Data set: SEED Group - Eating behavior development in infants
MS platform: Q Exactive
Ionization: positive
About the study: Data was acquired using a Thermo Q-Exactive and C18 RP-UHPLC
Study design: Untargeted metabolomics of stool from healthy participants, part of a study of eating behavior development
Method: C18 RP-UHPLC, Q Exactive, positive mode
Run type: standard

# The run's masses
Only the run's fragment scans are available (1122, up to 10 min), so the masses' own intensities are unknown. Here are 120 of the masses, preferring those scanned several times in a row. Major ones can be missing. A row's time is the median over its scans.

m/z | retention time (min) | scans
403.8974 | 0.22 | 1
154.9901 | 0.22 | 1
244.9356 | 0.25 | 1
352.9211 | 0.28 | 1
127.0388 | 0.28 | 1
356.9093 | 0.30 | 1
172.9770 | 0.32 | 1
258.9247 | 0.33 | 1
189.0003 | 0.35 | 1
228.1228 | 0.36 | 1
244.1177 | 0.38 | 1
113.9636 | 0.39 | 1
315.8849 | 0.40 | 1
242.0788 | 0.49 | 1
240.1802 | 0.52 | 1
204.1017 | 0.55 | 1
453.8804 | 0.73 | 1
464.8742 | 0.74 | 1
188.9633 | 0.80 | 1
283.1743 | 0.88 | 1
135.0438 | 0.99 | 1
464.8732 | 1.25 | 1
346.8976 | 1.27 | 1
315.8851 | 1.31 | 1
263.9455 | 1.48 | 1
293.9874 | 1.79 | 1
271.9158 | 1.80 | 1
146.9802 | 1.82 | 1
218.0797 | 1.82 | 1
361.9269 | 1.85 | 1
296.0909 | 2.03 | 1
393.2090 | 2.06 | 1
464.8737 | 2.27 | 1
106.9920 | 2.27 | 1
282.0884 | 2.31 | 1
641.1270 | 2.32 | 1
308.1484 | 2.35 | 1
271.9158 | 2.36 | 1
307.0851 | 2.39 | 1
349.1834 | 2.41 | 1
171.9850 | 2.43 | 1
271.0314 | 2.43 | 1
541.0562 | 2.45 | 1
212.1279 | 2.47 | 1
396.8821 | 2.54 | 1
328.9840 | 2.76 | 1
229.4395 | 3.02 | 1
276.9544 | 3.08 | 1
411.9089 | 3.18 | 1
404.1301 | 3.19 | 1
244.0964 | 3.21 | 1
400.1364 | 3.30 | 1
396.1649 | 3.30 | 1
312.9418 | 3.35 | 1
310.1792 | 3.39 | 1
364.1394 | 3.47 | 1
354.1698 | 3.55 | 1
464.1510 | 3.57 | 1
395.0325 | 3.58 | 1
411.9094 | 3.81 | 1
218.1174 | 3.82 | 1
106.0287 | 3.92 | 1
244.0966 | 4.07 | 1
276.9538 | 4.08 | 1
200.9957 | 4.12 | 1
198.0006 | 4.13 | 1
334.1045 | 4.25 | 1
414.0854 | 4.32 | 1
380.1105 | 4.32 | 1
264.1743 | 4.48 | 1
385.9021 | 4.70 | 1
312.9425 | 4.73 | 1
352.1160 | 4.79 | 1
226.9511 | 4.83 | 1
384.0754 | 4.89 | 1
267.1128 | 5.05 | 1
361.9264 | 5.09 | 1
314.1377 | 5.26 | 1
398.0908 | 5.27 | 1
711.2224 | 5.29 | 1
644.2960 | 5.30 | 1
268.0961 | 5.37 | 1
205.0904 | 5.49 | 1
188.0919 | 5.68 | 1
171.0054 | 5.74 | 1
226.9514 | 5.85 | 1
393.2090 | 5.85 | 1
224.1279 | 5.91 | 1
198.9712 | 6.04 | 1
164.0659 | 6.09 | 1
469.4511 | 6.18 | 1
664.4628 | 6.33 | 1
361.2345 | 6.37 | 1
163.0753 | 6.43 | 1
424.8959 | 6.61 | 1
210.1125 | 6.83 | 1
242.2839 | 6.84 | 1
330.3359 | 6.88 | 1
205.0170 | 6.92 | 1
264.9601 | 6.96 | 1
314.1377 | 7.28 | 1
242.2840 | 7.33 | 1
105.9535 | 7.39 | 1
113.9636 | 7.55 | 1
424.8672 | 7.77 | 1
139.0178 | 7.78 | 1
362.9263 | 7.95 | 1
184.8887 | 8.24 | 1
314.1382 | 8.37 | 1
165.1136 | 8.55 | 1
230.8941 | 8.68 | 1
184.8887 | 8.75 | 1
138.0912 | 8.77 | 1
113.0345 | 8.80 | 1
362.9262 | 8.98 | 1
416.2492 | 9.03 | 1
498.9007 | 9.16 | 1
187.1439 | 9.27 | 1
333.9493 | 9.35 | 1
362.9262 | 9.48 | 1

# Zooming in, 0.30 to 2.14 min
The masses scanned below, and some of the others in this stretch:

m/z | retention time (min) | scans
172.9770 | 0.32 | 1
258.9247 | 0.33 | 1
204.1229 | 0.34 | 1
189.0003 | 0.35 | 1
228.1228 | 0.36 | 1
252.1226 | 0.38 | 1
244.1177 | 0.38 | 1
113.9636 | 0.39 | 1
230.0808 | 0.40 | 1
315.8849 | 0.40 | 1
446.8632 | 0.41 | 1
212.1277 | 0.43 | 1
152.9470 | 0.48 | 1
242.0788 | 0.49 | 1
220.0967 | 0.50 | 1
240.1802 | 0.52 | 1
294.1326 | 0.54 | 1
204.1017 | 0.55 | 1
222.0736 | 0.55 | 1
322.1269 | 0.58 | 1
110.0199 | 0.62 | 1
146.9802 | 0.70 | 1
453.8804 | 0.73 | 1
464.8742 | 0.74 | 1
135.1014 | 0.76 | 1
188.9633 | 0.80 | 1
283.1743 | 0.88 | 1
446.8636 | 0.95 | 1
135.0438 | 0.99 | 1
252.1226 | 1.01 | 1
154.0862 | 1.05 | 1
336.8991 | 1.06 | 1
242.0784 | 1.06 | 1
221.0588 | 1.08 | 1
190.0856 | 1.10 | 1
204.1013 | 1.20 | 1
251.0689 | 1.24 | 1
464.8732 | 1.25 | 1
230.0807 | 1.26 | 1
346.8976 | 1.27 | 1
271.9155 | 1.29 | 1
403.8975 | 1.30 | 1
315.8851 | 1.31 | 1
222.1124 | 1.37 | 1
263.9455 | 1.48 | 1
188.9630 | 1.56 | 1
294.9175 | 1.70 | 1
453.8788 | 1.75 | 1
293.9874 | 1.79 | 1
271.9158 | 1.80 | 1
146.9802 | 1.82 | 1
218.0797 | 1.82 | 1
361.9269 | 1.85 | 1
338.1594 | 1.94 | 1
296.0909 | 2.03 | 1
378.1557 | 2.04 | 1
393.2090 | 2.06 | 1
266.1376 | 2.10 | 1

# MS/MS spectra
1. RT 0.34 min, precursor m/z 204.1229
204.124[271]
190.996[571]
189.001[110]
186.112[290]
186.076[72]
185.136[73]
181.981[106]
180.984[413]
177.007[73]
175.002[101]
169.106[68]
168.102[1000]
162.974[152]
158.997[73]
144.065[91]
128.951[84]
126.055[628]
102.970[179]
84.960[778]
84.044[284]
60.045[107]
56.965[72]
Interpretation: Ion formula C9H18NO4+; adduct and structure open. A better scan would help confirm this.

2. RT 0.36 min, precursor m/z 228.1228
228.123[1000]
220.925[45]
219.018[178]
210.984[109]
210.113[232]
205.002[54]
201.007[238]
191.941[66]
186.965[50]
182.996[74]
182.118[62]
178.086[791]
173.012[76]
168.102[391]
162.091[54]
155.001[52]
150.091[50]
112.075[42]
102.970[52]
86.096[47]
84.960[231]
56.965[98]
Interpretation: C11H18NO4+; most likely C11H17NO4 as [M+H]+. No structure assigned. (p = 0.78)

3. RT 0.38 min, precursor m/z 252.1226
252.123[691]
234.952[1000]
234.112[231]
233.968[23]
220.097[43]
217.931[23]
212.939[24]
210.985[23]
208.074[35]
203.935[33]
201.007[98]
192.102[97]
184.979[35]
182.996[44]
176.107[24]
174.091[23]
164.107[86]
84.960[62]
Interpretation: Fragment formulas: 234.112 C13H16NO3+, 220.097 C12H14NO3+, 192.102 C11H14NO2+, 164.107 C10H14NO+. Ion formula probably C13H18NO4+. Some main peaks are unassigned, so the spectrum may be mixed.

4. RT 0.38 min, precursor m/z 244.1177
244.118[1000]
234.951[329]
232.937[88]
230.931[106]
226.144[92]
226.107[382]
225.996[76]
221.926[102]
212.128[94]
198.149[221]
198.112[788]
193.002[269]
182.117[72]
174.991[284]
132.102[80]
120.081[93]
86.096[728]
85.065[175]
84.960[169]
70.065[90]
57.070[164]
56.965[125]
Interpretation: Fragment formulas: 198.112 C10H16NO3+, 86.096 C5H12N+. Ion formula probably C11H18NO5+. (p = 0.65)

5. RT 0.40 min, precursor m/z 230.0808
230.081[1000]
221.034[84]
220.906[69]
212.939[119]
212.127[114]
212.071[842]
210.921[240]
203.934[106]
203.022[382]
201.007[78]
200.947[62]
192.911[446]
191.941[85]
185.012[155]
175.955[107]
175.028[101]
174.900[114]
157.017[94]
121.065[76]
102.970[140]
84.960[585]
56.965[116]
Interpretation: Ion formula probably C13H12NO3+. This spectrum alone may not be enough to confirm it. Some main peaks are unassigned, so the spectrum may be mixed.

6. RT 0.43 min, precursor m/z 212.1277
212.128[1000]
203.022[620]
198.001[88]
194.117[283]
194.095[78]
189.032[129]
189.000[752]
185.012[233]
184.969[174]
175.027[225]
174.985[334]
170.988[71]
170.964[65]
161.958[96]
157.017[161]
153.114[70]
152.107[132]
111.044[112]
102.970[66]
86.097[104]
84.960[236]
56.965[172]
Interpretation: Assigned ions: 194.117 C11H16NO2+, 152.107 C9H14NO+, 111.044 C6H7O2+, 86.097 C5H12N+. Ion formula probably C11H18NO3+. Some main peaks are unassigned, so the spectrum may be mixed.

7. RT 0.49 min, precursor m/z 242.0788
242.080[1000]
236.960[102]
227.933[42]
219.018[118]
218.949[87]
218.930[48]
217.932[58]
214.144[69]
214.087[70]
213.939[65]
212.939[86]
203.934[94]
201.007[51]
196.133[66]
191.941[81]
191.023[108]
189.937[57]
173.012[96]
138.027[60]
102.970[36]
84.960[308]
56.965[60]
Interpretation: Unknown.

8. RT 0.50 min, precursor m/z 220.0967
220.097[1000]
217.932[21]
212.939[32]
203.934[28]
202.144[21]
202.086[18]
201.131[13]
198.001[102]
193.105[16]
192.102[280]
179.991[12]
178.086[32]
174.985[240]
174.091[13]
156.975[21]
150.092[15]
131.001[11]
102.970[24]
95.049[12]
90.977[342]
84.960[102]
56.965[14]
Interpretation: Ion formula C12H14NO3+; adduct and structure open. Another ion of the same compound would help confirm this.

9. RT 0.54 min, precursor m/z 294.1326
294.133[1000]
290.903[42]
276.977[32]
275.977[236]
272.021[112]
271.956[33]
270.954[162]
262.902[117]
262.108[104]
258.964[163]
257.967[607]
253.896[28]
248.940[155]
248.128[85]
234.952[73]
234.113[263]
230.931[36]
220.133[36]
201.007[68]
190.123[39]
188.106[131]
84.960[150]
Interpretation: Ion formula probably C15H20NO5+. A better scan would help confirm this. Some main peaks are unassigned, so the spectrum may be mixed.

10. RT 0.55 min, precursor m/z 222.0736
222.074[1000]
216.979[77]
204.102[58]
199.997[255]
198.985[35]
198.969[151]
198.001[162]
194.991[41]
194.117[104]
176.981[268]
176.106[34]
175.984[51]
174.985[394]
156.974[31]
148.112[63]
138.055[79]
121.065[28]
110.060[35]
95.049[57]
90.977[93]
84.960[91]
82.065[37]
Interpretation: Ion formula C9H13NNaO4+; adduct and structure open. Another ion of the same compound would help confirm this. Some main peaks are unassigned, so the spectrum may be mixed.

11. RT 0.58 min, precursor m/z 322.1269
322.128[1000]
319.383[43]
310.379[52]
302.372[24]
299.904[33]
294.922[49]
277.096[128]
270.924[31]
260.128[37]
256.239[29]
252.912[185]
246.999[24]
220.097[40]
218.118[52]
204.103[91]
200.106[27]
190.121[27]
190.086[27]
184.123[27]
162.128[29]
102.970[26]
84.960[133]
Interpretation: Precursor loses C5H8O4 to 190.086. By mass alone: 162.128 C11H16N+.

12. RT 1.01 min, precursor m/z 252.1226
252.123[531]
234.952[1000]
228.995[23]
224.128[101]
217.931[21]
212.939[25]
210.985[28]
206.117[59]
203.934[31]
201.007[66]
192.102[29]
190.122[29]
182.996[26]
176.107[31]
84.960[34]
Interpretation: Ion formula probably C13H18NO4+. Some main peaks are unassigned, so the spectrum may be mixed.

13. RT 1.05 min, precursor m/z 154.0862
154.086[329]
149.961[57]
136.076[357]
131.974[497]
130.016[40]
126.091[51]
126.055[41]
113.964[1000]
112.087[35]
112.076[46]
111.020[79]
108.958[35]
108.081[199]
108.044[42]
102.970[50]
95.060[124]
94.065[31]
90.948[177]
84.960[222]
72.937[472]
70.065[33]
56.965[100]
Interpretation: Ion formula C8H12NO2+; adduct and structure open. A better scan would help confirm this. Some main peaks are unassigned, so the spectrum may be mixed.

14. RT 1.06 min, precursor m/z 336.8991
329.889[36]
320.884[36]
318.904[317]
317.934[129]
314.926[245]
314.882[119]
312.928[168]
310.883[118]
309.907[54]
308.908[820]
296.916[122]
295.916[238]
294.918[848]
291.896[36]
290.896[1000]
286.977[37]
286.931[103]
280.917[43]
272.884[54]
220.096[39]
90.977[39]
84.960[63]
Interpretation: Likely inorganic or metal-containing ion. (p = 0.80)

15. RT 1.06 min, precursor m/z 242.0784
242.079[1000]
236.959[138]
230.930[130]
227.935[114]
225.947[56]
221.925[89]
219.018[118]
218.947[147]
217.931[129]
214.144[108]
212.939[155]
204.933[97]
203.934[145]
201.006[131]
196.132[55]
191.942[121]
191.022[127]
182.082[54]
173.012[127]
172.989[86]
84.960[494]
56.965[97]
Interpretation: Ion formula probably C12H13NNaO3+. Another ion of the same compound would help confirm this. Some main peaks are unassigned, so the spectrum may be mixed.

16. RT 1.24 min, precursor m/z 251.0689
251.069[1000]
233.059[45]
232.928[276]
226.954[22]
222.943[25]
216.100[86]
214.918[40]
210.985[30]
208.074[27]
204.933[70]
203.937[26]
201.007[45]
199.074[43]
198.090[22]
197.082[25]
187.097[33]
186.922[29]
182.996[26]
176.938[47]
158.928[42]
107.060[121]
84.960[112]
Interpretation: Ion formula probably C16H11O3+. This spectrum alone may not be enough to confirm it.

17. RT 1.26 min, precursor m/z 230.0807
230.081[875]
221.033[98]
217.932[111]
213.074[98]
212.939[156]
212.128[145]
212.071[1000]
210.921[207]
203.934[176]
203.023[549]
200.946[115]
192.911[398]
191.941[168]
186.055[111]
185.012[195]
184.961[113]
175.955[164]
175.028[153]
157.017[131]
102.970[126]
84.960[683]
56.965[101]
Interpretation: Ion formula probably C13H12NO3+. Another ion of the same compound would help confirm this. Some main peaks are unassigned, so the spectrum may be mixed.

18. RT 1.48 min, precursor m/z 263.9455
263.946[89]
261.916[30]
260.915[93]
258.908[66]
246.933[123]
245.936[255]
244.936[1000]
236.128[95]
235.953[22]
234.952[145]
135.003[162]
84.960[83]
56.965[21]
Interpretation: Likely inorganic or metal-containing ion. (p = 0.80)

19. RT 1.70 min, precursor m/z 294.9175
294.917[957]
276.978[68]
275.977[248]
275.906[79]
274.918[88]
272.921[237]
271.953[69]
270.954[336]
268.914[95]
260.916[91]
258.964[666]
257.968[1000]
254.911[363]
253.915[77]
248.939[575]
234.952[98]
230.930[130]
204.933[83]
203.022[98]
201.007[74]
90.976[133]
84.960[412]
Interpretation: Likely inorganic or metal-containing ion. (p = 0.80)

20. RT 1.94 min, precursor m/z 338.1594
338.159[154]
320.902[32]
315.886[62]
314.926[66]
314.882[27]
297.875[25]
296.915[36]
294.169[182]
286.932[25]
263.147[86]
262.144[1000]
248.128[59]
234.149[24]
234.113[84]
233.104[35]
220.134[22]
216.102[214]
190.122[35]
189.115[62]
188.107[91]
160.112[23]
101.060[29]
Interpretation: Assigned ions: 262.144 C15H20NO3+, 216.102 C13H14NO2+. Ion formula probably C17H24NO6+. (p = 0.85)

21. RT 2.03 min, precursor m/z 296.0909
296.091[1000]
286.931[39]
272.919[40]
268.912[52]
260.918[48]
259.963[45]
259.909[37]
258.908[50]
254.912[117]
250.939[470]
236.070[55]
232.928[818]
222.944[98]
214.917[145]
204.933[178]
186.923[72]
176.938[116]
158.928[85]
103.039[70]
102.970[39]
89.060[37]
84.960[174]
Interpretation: Likely inorganic or metal-containing ion. (p = 0.80)

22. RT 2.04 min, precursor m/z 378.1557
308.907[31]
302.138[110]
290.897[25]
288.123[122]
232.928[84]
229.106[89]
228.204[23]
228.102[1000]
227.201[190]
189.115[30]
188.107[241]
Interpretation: Formula candidates: C19H24NO7+ 0.25.

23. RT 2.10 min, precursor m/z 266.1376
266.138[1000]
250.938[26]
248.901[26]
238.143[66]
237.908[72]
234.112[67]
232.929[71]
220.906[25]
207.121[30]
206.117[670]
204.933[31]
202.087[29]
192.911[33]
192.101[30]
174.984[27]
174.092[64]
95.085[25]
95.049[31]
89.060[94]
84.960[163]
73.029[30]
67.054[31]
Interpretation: Ion formula probably C14H20NO4+. (p = 0.71)

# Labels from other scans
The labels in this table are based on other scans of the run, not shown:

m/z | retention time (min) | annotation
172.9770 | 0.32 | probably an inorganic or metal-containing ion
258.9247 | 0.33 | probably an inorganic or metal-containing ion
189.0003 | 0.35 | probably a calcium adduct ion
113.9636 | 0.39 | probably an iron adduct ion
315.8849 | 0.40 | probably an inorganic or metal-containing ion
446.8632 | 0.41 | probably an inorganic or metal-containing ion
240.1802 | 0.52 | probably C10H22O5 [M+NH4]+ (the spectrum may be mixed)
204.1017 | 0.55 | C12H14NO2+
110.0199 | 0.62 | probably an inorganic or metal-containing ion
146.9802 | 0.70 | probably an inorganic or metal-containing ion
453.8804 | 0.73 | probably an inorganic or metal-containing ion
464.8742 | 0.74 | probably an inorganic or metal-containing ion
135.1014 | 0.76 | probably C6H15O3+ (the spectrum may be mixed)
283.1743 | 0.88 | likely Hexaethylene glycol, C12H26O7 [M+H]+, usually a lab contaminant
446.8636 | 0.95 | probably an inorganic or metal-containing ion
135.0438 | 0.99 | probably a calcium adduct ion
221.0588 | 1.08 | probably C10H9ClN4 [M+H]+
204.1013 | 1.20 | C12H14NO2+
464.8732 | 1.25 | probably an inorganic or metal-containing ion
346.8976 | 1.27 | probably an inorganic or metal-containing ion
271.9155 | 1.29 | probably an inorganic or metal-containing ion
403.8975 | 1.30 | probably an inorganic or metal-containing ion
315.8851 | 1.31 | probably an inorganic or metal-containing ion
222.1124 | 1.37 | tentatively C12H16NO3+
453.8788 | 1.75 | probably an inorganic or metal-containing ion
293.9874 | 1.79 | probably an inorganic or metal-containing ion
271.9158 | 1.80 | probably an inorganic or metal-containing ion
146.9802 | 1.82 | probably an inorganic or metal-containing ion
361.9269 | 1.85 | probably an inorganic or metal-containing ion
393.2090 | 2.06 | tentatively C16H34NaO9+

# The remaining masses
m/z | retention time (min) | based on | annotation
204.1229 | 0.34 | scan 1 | probably C9H18NO4+
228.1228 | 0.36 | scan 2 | probably C11H17NO4 [M+H]+
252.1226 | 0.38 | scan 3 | tentatively C13H18NO4+ (the spectrum may be mixed)
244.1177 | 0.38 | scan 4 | tentatively C11H18NO5+
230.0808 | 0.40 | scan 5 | tentatively C13H12NO3+ (the spectrum may be mixed)
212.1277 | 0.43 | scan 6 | tentatively C11H18NO3+ (the spectrum may be mixed)
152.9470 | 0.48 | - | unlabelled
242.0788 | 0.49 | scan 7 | unlabelled
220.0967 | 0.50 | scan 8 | probably C12H14NO3+
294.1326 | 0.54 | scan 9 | tentatively C15H20NO5+ (the spectrum may be mixed)
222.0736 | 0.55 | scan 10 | probably C9H13NNaO4+ (the spectrum may be mixed)
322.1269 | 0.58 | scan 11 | unlabelled
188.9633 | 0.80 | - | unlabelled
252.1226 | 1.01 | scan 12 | tentatively C13H18NO4+ (the spectrum may be mixed)
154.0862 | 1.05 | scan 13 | probably C8H12NO2+ (the spectrum may be mixed)
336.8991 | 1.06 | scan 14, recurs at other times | probably an inorganic or metal-containing ion (perhaps background, or a peak's tail)
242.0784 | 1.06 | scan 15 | tentatively C12H13NNaO3+ (the spectrum may be mixed)
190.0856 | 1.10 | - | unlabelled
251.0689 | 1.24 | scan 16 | tentatively C16H11O3+
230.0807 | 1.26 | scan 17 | tentatively C13H12NO3+ (the spectrum may be mixed)
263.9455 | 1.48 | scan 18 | probably an inorganic or metal-containing ion
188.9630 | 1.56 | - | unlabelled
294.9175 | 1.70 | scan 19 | probably an inorganic or metal-containing ion
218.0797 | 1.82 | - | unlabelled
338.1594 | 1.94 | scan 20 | tentatively C17H24NO6+
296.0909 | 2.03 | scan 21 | probably an inorganic or metal-containing ion
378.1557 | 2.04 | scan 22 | unlabelled
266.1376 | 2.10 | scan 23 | tentatively C14H20NO4+